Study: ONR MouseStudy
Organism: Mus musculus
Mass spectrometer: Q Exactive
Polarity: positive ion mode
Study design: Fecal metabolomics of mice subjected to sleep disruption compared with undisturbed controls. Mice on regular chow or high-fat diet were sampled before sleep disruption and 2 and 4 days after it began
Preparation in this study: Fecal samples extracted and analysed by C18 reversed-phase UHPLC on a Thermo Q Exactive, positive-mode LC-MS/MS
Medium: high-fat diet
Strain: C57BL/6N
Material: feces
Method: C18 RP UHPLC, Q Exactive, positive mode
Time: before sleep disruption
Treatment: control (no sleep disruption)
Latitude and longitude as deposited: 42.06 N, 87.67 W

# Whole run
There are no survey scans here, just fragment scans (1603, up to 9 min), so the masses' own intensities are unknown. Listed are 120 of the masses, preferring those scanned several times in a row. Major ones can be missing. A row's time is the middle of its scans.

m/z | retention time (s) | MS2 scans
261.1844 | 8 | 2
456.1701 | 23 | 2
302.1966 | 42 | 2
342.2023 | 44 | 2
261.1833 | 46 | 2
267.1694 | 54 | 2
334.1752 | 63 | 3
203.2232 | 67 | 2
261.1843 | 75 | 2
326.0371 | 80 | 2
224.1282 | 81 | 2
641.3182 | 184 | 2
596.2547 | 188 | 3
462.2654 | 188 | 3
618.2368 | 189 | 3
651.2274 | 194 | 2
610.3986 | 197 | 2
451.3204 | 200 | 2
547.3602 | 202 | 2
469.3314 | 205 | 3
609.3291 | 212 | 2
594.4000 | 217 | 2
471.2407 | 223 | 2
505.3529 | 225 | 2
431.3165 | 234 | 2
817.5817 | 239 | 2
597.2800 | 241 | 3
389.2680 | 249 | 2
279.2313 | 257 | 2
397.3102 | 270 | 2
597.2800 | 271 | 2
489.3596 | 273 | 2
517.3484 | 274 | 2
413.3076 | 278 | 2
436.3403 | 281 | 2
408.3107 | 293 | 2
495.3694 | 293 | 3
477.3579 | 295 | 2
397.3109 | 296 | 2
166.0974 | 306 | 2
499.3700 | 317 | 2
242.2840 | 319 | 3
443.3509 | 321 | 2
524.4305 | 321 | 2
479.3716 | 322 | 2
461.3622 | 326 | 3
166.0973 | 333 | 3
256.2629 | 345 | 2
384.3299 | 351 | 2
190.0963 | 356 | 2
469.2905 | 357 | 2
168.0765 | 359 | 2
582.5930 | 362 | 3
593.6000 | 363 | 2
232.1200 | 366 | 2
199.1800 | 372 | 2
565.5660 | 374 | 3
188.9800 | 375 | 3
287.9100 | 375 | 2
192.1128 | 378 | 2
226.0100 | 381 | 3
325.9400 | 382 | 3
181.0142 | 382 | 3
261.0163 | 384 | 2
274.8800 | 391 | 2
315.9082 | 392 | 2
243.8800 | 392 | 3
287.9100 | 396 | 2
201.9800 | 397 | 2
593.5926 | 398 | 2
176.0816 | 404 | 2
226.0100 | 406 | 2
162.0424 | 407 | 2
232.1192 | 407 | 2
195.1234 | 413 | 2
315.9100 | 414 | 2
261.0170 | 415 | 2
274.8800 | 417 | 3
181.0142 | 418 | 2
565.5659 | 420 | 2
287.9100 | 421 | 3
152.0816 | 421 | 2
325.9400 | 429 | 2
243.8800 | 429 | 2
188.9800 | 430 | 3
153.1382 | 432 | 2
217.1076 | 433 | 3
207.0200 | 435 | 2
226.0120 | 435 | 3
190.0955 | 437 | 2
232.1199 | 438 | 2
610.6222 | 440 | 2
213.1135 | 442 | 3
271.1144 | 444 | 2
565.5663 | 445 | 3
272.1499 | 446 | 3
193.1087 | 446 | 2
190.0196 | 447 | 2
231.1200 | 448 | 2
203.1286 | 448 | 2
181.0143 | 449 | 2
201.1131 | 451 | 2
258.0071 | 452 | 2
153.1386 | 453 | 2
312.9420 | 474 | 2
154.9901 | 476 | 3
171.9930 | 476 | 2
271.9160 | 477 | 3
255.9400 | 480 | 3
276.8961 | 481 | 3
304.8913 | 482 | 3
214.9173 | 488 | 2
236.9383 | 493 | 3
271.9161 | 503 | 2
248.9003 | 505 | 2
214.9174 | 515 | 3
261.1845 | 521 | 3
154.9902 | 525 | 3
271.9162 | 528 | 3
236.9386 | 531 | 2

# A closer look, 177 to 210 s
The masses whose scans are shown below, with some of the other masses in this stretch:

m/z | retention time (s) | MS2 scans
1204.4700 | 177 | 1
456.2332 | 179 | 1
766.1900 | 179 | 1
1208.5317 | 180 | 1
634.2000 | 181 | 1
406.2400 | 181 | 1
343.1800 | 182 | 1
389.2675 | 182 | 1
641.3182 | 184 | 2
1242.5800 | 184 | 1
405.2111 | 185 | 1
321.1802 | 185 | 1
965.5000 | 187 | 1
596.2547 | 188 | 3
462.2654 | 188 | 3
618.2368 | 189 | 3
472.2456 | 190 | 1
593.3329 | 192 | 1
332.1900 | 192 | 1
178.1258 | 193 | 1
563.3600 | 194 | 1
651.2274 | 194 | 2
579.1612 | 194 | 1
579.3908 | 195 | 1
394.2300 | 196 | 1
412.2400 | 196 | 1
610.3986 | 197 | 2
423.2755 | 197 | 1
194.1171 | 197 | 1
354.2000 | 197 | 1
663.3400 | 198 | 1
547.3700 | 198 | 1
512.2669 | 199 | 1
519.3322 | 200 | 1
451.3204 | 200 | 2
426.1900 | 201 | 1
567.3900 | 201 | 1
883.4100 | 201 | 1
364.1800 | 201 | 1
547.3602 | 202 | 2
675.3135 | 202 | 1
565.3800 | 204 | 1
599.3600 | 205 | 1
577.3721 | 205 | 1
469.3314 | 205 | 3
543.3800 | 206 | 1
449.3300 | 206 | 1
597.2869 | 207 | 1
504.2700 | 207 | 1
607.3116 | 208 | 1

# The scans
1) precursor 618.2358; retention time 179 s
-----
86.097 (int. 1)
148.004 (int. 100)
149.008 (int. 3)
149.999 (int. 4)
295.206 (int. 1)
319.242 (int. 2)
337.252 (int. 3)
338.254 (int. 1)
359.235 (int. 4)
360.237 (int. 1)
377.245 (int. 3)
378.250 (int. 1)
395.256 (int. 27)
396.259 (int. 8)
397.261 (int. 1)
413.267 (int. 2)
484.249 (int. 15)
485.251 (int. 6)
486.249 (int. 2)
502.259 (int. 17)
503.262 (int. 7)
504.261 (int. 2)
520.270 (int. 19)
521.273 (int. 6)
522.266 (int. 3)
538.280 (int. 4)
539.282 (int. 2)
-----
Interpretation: Tentatively 3-Sulfocholyltaurine, CC(CCC(=O)NCCS(=O)(=O)O)C1CCC2C3C(O)CC4CC(OS(=O)(=O)O)CCC4(C)C3CC(O)C12C or a related isomer (C26H45NO10S2, [M+Na]+).
Assigned peaks: 538.280 = C26H45NNaO7S+ loss of SO3 | 520.270 = C26H43NNaO6S+ loss of H2O4S
Ranked candidates for C26H45NO10S2 [M+Na]+: 3-Sulfocholyltaurine, CC(CCC(=O)NCCS(=O)(=O)O)C1CCC2C3C(O)CC4CC(OS(=O)(=O)O)CCC4(C)C3CC(O)C12C (14%) | CC(CCC(=O)NCCS(=O)(=O)O)C1CCC2C3C(OS(=O)(=O)O)CC4CC(O)CCC4(C)C3CC(O)C12C (9%) | CC(CCC(=O)NCCS(=O)(=O)O)C1CCC2C3C(OS(=O)(=O)O)C(O)C4CC(O)CCC4(C)C3CCC12C (7%) | not listed (70%)

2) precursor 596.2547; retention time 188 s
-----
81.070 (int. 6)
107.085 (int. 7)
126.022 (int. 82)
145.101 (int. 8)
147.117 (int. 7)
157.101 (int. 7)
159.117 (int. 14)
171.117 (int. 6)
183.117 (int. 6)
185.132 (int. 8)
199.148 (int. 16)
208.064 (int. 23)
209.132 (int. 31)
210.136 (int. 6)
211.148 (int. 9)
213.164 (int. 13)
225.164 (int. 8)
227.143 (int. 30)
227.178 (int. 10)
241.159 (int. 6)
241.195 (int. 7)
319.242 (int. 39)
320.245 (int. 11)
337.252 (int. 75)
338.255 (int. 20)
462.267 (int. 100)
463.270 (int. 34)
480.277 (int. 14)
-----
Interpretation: Appears at about the same time as scan 1, and the two masses fit one molecule, C26H45NO10S2, as [M+Na]+ there and [M+H]+ here. Tentatively 3-Sulfocholyltaurine, CC(CCC(=O)NCCS(=O)(=O)O)C1CCC2C3C(O)CC4CC(OS(=O)(=O)O)CCC4(C)C3CC(O)C12C or a related isomer (C26H45NO10S2, [M+H]+).
Assigned peaks: 480.277 = C22H42NO10+ loss of C4H4S2 | 462.267 = C22H40NO9+ loss of C4H6OS2 | 337.252 = C24H33O+ | 319.242 = C24H31+ | 241.195 = C18H25+ | 241.159 = C17H21O+ | 227.178 = C17H23+ | 227.143 = C16H19O+ | 225.164 = C17H21+ | 213.164 = C16H21+ | 211.148 = C16H19+ | 209.132 = C16H17+ | 208.064 = C7H14NO4S+ | 199.148 = C15H19+ | 185.132 = C14H17+ | 183.117 = C14H15+ | 171.117 = C13H15+ | 159.117 = C12H15+ | 157.101 = C12H13+ | 147.117 = C11H15+ | 145.101 = C11H13+ | 126.022 = C2H8NO3S+ | 107.085 = C8H11+ | 81.070 = C6H9+
Ranked candidates for C26H45NO10S2 [M+H]+: 3-Sulfocholyltaurine, CC(CCC(=O)NCCS(=O)(=O)O)C1CCC2C3C(O)CC4CC(OS(=O)(=O)O)CCC4(C)C3CC(O)C12C (40%) | CC(CCC(=O)NCCS(=O)(=O)O)C1CCC2C3C(OS(=O)(=O)O)CC4CC(O)CCC4(C)C3CC(O)C12C (13%) | CC(CCC(=O)NCCS(=O)(=O)O)C1CCC2C3C(OS(=O)(=O)O)C(O)C4CC(O)CCC4(C)C3CCC12C (6%) | not listed (41%)

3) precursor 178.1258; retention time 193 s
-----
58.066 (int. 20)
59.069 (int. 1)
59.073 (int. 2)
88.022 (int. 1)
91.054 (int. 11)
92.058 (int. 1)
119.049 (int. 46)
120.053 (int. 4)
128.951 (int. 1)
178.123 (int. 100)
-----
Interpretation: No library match. No formula scored well. Small ions: 58.066 C3H8N+.

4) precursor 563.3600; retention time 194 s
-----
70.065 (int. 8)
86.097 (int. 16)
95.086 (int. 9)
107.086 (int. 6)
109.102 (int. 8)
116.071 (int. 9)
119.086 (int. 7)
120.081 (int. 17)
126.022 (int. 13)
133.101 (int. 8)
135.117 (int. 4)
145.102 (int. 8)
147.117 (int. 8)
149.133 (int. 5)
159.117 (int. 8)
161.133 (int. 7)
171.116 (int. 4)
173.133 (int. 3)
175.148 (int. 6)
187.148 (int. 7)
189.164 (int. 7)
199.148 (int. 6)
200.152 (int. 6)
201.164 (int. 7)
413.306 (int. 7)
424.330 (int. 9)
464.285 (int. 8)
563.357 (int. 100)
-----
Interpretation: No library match. No formula scored well. Small ions: 173.133 C13H17+, 161.133 C12H17+, 159.117 C12H15+, 149.133 C11H17+, 147.117 C11H15+, 145.102 C11H13+, 135.117 C10H15+, 133.101 C10H13+, 120.081 C8H10N+, 119.086 C9H11+, 116.071 C5H10NO2+, 109.102 C8H13+, 107.086 C8H11+, 95.086 C7H11+, 86.097 C5H12N+, 70.065 C4H8N+.

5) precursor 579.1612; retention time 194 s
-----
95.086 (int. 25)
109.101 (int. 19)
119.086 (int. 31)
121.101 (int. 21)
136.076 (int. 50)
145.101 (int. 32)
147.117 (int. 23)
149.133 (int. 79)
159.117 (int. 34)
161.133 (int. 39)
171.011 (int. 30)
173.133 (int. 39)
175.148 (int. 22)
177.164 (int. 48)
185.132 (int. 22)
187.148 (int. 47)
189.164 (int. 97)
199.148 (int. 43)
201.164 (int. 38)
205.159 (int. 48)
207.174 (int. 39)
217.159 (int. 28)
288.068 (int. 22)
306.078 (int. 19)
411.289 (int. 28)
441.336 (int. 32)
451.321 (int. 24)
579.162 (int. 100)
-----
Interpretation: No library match. No formula scored well. Small ions: 173.133 C13H17+, 161.133 C12H17+, 159.117 C12H15+, 149.133 C11H17+, 147.117 C11H15+, 145.101 C11H13+, 121.101 C9H13+, 119.086 C9H11+, 109.101 C8H13+, 95.086 C7H11+.

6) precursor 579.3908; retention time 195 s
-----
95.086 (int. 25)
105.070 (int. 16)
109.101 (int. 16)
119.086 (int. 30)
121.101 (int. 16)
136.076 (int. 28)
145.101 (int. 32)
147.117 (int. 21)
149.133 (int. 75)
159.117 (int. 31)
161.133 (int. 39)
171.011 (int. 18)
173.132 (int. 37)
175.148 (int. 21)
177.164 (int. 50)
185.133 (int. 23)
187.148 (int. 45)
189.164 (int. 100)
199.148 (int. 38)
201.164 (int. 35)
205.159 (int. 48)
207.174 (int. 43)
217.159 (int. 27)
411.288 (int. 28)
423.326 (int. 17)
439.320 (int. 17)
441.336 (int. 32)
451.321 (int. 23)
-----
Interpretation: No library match. No formula scored well. Small ions: 173.132 C13H17+, 161.133 C12H17+, 159.117 C12H15+, 149.133 C11H17+, 147.117 C11H15+, 145.101 C11H13+, 121.101 C9H13+, 119.086 C9H11+, 109.101 C8H13+, 105.070 C8H9+, 95.086 C7H11+.

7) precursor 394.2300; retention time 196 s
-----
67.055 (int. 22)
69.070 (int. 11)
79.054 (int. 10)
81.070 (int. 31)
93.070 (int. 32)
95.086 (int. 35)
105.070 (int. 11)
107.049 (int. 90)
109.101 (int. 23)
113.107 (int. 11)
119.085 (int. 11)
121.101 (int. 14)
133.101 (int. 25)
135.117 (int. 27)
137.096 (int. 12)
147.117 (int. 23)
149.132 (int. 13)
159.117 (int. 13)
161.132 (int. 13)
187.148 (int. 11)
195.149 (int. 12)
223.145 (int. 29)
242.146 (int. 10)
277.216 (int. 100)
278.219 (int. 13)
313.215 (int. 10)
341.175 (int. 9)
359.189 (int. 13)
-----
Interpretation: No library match. No formula scored well. Small ions: 161.132 C12H17+, 159.117 C12H15+, 149.132 C11H17+, 147.117 C11H15+, 135.117 C10H15+, 133.101 C10H13+, 121.101 C9H13+, 119.085 C9H11+, 113.107 C6H13N2+, 109.101 C8H13+, 105.070 C8H9+, 95.086 C7H11+, 93.070 C7H9+, 81.070 C6H9+, 79.054 C6H7+, 69.070 C5H9+, 67.055 C5H7+.

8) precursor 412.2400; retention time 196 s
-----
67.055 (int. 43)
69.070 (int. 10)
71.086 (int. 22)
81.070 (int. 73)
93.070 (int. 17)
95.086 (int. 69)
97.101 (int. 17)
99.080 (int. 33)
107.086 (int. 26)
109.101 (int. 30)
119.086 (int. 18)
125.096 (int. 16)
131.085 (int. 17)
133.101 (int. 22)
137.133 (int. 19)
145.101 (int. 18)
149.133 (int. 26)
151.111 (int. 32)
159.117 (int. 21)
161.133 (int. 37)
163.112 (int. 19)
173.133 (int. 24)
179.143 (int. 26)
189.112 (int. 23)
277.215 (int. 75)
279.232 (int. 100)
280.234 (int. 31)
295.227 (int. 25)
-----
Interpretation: Ion C18H38NO7S+, likely [M+NH4]+ of C18H34O7S; structure open.
Assigned peaks: 189.112 = C9H17O4+ | 179.143 = C12H19O+ | 173.133 = C13H17+ | 163.112 = C11H15O+ | 161.133 = C12H17+ | 159.117 = C12H15+ | 151.111 = C10H15O+ | 149.133 = C11H17+ | 145.101 = C11H13+ | 137.133 = C10H17+ | 133.101 = C10H13+ | 131.085 = C10H11+ | 125.096 = C8H13O+ | 119.086 = C9H11+ | 109.101 = C8H13+ | 107.086 = C8H11+ | 99.080 = C6H11O+ | 97.101 = C7H13+ | 95.086 = C7H11+ | 93.070 = C7H9+ | 81.070 = C6H9+ | 71.086 = C5H11+ | 69.070 = C5H9+ | 67.055 = C5H7+

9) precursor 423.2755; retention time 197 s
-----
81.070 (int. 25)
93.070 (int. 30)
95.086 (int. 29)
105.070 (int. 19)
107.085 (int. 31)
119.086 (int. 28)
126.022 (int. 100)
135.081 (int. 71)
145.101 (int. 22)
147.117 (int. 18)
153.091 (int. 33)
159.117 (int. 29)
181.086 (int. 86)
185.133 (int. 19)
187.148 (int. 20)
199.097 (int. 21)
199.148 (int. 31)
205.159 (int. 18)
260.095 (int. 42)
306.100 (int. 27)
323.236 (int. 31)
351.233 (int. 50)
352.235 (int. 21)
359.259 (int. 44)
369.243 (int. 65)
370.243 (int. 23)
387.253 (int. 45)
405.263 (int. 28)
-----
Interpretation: Ion C24H39O6+, likely [M+H]+ of C24H38O6; structure open. A better scan would help confirm this.
Assigned peaks: 405.263 = C24H37O5+ loss of H2O | 387.253 = C24H35O4+ loss of 2 H2O | 369.243 = C24H33O3+ loss of 3 H2O | 359.259 = C23H35O3+ loss of CH2O2 + H2O | 351.233 = C24H31O2+ | 323.236 = C23H31O+ | 205.159 = C14H21O+ | 199.148 = C15H19+ | 199.097 = C10H15O4+ | 187.148 = C14H19+ | 185.133 = C14H17+ | 181.086 = C10H13O3+ | 159.117 = C12H15+ | 153.091 = C9H13O2+ | 147.117 = C11H15+ | 145.101 = C11H13+ | 135.081 = C9H11O+ | 119.086 = C9H11+ | 107.085 = C8H11+ | 105.070 = C8H9+ | 95.086 = C7H11+ | 93.070 = C7H9+ | 81.070 = C6H9+

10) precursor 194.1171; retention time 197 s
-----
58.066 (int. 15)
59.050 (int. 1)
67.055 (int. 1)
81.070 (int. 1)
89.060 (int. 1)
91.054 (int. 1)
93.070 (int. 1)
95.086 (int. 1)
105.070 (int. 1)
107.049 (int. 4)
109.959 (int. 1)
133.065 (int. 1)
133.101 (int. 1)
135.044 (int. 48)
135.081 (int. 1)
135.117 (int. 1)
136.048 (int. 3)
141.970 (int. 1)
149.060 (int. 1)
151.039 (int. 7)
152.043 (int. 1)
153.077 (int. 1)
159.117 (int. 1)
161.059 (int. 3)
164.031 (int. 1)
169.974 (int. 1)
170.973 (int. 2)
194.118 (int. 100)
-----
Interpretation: Ion C11H16NO2+, likely [M]+ of C11H16NO2; structure open.
Assigned peaks: 194.118 = C11H16NO2+ (precursor) | 135.044 = C8H7O2+ loss of C3H9N | 107.049 = C7H7O+ loss of C4H9NO | 58.066 = C3H8N+ loss of C8H8O2
Ranked candidates for C11H16NO2 [M]+: (4-carboxyphenyl)methyl-trimethylazanium, C[N+](C)(C)Cc1ccc(C(=O)O)cc1 (55%) | (3-carboxyphenyl)methyl-trimethylazanium, C[N+](C)(C)Cc1cccc(C(=O)O)c1 (6%) | not listed (39%)

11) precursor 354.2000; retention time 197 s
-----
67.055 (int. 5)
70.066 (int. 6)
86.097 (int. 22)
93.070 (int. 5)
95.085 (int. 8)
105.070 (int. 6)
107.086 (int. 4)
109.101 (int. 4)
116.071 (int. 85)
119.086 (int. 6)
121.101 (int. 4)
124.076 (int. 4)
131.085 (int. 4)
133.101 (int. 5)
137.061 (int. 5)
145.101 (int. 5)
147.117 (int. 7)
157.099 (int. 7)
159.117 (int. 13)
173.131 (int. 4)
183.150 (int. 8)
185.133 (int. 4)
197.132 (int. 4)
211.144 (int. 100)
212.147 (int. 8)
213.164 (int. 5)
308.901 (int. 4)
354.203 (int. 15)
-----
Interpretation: Ion C17H28N3O5+, likely [M+H]+ of C17H27N3O5; structure open.
Assigned peaks: 354.203 = C17H28N3O5+ (precursor) | 213.164 = C16H21+ loss of CH7N3O5 | 211.144 = C11H19N2O2+ loss of C6H9NO3 | 185.133 = C14H17+ loss of C3H11N3O5 | 183.150 = C10H19N2O+ loss of C7H9NO4 | 159.117 = C12H15+ loss of C5H13N3O5 | 147.117 = C11H15+ | 145.101 = C11H13+ | 133.101 = C10H13+ | 124.076 = C7H10NO+ | 121.101 = C9H13+ | 119.086 = C9H11+ | 116.071 = C5H10NO2+ | 109.101 = C8H13+ | 107.086 = C8H11+ | 105.070 = C8H9+ | 95.085 = C7H11+ | 93.070 = C7H9+ | 86.097 = C5H12N+ | 70.066 = C4H8N+ | 67.055 = C5H7+

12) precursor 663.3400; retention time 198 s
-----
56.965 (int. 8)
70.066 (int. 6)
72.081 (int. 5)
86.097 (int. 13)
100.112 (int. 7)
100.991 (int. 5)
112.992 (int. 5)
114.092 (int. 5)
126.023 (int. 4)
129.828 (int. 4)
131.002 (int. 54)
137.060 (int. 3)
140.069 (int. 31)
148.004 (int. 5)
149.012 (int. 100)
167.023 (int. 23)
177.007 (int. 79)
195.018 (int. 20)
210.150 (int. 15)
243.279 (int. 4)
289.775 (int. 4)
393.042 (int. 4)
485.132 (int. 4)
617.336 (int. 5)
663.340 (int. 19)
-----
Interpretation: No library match. No formula scored well. Small ions: 100.112 C6H14N+, 86.097 C5H12N+, 72.081 C4H10N+, 70.066 C4H8N+.

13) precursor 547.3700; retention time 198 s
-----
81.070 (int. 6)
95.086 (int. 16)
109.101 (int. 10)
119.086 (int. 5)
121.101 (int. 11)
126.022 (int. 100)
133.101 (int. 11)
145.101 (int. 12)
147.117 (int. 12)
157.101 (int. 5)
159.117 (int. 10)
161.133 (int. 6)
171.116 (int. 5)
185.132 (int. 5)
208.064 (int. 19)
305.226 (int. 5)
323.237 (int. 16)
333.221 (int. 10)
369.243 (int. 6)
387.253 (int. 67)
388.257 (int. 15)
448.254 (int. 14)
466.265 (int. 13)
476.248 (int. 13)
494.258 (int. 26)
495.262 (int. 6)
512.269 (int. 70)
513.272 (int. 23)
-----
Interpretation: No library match. No formula scored well. Small ions: 171.116 C13H15+, 161.133 C12H17+, 159.117 C12H15+, 157.101 C12H13+, 147.117 C11H15+, 145.101 C11H13+, 133.101 C10H13+, 121.101 C9H13+, 109.101 C8H13+, 95.086 C7H11+, 81.070 C6H9+.

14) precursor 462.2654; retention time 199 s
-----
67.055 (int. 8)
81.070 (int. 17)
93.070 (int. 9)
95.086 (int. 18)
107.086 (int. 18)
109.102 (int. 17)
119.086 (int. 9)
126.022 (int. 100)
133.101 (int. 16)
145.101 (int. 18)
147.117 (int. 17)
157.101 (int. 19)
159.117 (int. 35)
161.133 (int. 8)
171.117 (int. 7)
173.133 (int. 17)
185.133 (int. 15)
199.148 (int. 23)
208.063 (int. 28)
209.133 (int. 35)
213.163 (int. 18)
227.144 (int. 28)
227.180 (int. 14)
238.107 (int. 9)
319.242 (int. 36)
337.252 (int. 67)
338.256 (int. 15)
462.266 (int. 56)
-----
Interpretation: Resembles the [M+H-2H2O]+ spectrum of (((7a,12b)-7,12-dihydroxy-24-oxocholan-24-yl)amino)ethanesulfonic acid (CC(CCC(=O)NCCS(=O)(=O)O)C1CCC2C3C(O)CC4CCCCC4(C)C3CC(O)C12C, m/z 464.2829); the precursor differs by -H2. Ion formula C26H40NO4S+. The scaffold is a hypothesis.
Assigned peaks: 462.266 = C26H40NO4S+ (precursor) | 337.252 = C24H33O+ loss of C2H7NO3S | 319.242 = C24H31+ | 227.180 = C17H23+ | 227.144 = C16H19O+ | 213.163 = C16H21+ | 209.133 = C16H17+ | 208.063 = C7H14NO4S+ | 199.148 = C15H19+ | 185.133 = C14H17+ | 173.133 = C13H17+ | 171.117 = C13H15+ | 161.133 = C12H17+ | 159.117 = C12H15+ | 157.101 = C12H13+ | 147.117 = C11H15+ | 145.101 = C11H13+ | 133.101 = C10H13+ | 126.022 = C2H8NO3S+ | 119.086 = C9H11+ | 109.102 = C8H13+ | 107.086 = C8H11+ | 95.086 = C7H11+ | 93.070 = C7H9+ | 81.070 = C6H9+ | 67.055 = C5H7+

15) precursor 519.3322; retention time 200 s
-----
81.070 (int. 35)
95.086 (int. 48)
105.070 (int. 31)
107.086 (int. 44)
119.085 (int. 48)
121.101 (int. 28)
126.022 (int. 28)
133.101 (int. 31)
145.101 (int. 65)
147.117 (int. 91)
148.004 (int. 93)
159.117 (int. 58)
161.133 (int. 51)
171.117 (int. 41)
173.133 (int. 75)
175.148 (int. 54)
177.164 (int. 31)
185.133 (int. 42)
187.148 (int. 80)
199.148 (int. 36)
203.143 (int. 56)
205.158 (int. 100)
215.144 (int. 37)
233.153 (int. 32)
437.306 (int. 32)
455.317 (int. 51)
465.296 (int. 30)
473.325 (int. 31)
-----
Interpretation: Tentative composition C30H47O7+.
Assigned peaks: 473.325 = C29H45O5+ loss of CH2O2 | 455.317 = C29H43O4+ loss of CH2O2 + H2O | 437.306 = C29H41O3+ | 233.153 = C15H21O2+ | 215.144 = C15H19O+ | 205.158 = C14H21O+ | 203.143 = C14H19O+ | 199.148 = C15H19+ | 187.148 = C14H19+ | 185.133 = C14H17+ | 177.164 = C13H21+ | 175.148 = C13H19+ | 173.133 = C13H17+ | 171.117 = C13H15+ | 161.133 = C12H17+ | 159.117 = C12H15+ | 147.117 = C11H15+ | 145.101 = C11H13+ | 133.101 = C10H13+ | 121.101 = C9H13+ | 119.085 = C9H11+ | 107.086 = C8H11+ | 105.070 = C8H9+ | 95.086 = C7H11+ | 81.070 = C6H9+

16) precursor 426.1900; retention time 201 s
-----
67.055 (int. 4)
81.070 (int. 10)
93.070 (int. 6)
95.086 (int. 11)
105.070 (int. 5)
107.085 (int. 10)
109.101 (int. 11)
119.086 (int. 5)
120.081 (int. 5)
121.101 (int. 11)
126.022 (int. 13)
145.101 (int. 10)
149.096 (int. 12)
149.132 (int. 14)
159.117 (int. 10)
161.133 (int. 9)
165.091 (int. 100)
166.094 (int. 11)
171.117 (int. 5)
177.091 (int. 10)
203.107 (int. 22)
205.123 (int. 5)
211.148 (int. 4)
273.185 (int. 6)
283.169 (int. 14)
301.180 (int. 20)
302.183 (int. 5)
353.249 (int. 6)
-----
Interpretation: Tentative composition C21H32NO6S+.
Assigned peaks: 301.180 = C19H25O3+ loss of C2H7NO3S | 283.169 = C19H23O2+ | 273.185 = C18H25O2+ loss of C3H7NO4S | 211.148 = C16H19+ | 205.123 = C13H17O2+ | 203.107 = C13H15O2+ | 177.091 = C11H13O2+ | 171.117 = C13H15+ | 165.091 = C10H13O2+ | 161.133 = C12H17+ | 159.117 = C12H15+ | 149.132 = C11H17+ | 149.096 = C10H13O+ | 145.101 = C11H13+ | 126.022 = C2H8NO3S+ | 121.101 = C9H13+ | 120.081 = C8H10N+ | 119.086 = C9H11+ | 109.101 = C8H13+ | 107.085 = C8H11+ | 105.070 = C8H9+ | 95.086 = C7H11+ | 93.070 = C7H9+ | 81.070 = C6H9+ | 67.055 = C5H7+

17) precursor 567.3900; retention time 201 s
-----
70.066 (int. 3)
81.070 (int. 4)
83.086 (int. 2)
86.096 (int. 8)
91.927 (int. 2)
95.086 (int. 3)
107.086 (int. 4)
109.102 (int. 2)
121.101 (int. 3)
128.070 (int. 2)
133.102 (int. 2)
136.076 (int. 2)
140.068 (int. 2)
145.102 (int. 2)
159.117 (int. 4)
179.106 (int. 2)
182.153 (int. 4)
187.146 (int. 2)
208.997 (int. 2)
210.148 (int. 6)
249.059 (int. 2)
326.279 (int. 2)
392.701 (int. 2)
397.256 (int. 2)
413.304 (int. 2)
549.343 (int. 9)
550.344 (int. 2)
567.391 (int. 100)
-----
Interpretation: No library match. No formula scored well. Small ions: 159.117 C12H15+, 145.102 C11H13+, 136.076 C8H10NO+, 133.102 C10H13+, 121.101 C9H13+, 109.102 C8H13+, 107.086 C8H11+, 95.086 C7H11+, 86.096 C5H12N+, 83.086 C6H11+, 81.070 C6H9+, 70.066 C4H8N+.

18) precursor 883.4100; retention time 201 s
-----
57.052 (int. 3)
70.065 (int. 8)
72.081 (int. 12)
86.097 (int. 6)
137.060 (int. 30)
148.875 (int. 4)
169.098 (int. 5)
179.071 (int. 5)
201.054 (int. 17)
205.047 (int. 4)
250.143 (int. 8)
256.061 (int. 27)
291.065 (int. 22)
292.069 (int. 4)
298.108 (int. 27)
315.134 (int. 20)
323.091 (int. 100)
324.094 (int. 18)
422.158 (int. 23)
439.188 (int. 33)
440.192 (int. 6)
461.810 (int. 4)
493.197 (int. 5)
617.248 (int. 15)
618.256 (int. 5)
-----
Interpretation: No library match. No formula scored well. Small ions: 86.097 C5H12N+, 72.081 C4H10N+, 70.065 C4H8N+.

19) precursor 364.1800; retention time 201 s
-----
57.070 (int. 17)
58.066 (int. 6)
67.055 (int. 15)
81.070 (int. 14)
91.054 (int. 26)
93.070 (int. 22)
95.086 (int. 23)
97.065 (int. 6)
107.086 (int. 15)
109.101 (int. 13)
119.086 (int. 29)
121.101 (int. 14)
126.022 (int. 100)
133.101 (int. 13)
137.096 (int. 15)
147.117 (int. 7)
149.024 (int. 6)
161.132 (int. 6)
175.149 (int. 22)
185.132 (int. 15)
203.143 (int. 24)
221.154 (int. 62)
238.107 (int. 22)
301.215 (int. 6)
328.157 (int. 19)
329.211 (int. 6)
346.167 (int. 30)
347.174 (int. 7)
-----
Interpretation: Tentatively the lipid FA 14:2;O2 amide of taurine (C16H29NO6S, [M+H]+).
Assigned peaks: 346.167 = C16H28NO5S+ loss of H2O | 328.157 = C16H26NO4S+ loss of 2 H2O | 221.154 = C14H21O2+ | 203.143 = C14H19O+ | 185.132 = C14H17+ | 175.149 = C13H19+ | 161.132 = C12H17+ | 149.024 = C8H5O3+ | 147.117 = C11H15+ | 137.096 = C9H13O+ | 133.101 = C10H13+ | 126.022 = C2H8NO3S+ | 121.101 = C9H13+ | 119.086 = C9H11+ | 109.101 = C8H13+ | 107.086 = C8H11+ | 97.065 = C6H9O+ | 95.086 = C7H11+ | 93.070 = C7H9+ | 91.054 = C7H7+ | 81.070 = C6H9+ | 67.055 = C5H7+ | 58.066 = C3H8N+ | 57.070 = C4H9+

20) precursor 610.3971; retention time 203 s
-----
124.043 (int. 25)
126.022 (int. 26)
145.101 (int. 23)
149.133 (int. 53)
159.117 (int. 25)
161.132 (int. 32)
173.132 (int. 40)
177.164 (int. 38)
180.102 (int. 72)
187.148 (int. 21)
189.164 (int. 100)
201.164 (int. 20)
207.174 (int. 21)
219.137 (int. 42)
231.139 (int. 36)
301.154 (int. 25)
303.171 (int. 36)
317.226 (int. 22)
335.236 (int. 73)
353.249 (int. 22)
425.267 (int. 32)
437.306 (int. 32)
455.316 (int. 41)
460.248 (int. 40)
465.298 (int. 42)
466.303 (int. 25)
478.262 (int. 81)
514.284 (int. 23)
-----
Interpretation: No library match. No formula scored well. Small ions: 161.132 C12H17+, 159.117 C12H15+, 149.133 C11H17+, 145.101 C11H13+.

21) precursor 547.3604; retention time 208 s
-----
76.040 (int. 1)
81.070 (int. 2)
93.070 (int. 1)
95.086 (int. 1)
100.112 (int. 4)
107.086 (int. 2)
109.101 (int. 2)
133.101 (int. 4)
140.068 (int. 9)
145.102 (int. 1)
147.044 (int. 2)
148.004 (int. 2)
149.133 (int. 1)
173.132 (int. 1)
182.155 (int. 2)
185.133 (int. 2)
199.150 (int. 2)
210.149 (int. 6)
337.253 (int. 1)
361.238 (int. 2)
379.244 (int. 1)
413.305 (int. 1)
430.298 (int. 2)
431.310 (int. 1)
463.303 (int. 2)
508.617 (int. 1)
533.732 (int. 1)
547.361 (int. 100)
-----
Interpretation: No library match. No formula scored well. Small ions: 173.132 C13H17+, 149.133 C11H17+, 145.102 C11H13+, 133.101 C10H13+, 109.101 C8H13+, 107.086 C8H11+, 100.112 C6H14N+, 95.086 C7H11+, 93.070 C7H9+, 81.070 C6H9+, 76.040 C2H6NO2+.

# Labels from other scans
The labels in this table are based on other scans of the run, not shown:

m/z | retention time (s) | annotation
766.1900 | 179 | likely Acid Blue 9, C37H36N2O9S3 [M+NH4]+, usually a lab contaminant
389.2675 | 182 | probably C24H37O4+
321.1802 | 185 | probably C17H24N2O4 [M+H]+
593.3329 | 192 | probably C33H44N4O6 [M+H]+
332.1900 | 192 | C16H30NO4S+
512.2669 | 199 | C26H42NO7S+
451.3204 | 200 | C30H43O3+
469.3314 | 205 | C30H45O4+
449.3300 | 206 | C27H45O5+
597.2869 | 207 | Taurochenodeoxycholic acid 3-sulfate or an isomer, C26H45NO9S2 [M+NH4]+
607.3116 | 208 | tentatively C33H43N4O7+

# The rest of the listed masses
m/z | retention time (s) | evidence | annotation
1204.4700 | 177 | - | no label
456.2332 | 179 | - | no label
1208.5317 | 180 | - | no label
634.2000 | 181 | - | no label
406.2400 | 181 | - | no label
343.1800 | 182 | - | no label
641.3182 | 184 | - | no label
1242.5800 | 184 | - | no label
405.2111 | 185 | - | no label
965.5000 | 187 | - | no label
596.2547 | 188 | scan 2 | tentatively 3-Sulfocholyltaurine or an isomer, C26H45NO10S2 [M+H]+
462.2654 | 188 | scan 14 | C26H40NO4S+
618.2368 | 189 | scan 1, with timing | probably [M+Na]+ of the molecule that gives 596.2547 (tentatively 3-Sulfocholyltaurine or an isomer)
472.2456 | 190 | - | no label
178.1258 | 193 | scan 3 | no label
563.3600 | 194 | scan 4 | no label
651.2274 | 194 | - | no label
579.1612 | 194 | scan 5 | no label
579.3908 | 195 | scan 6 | no label
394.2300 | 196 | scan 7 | no label
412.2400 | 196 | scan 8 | probably C18H34O7S [M+NH4]+
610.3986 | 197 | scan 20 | no label
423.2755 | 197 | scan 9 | probably C24H38O6 [M+H]+
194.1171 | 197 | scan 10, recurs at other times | probably C11H16NO2 [M]+ (perhaps background, or a peak's tail)
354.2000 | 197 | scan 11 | probably C17H27N3O5 [M+H]+
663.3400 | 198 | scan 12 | no label
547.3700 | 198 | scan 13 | no label
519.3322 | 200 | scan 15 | tentatively C30H47O7+
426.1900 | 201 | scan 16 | tentatively C21H32NO6S+
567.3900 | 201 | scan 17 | no label
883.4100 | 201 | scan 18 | no label
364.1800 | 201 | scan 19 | tentatively FA 14:2;O2 amide of taurine, C16H29NO6S [M+H]+
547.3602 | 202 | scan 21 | no label
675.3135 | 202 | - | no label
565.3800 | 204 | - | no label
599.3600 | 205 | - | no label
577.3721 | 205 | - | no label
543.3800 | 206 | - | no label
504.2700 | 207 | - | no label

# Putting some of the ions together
- At 188 s, 2 masses probably come from one molecule, tentatively 3-Sulfocholyltaurine or an isomer (C26H45NO10S2): 596.2547 [M+H]+ and 618.2368 [M+Na]+.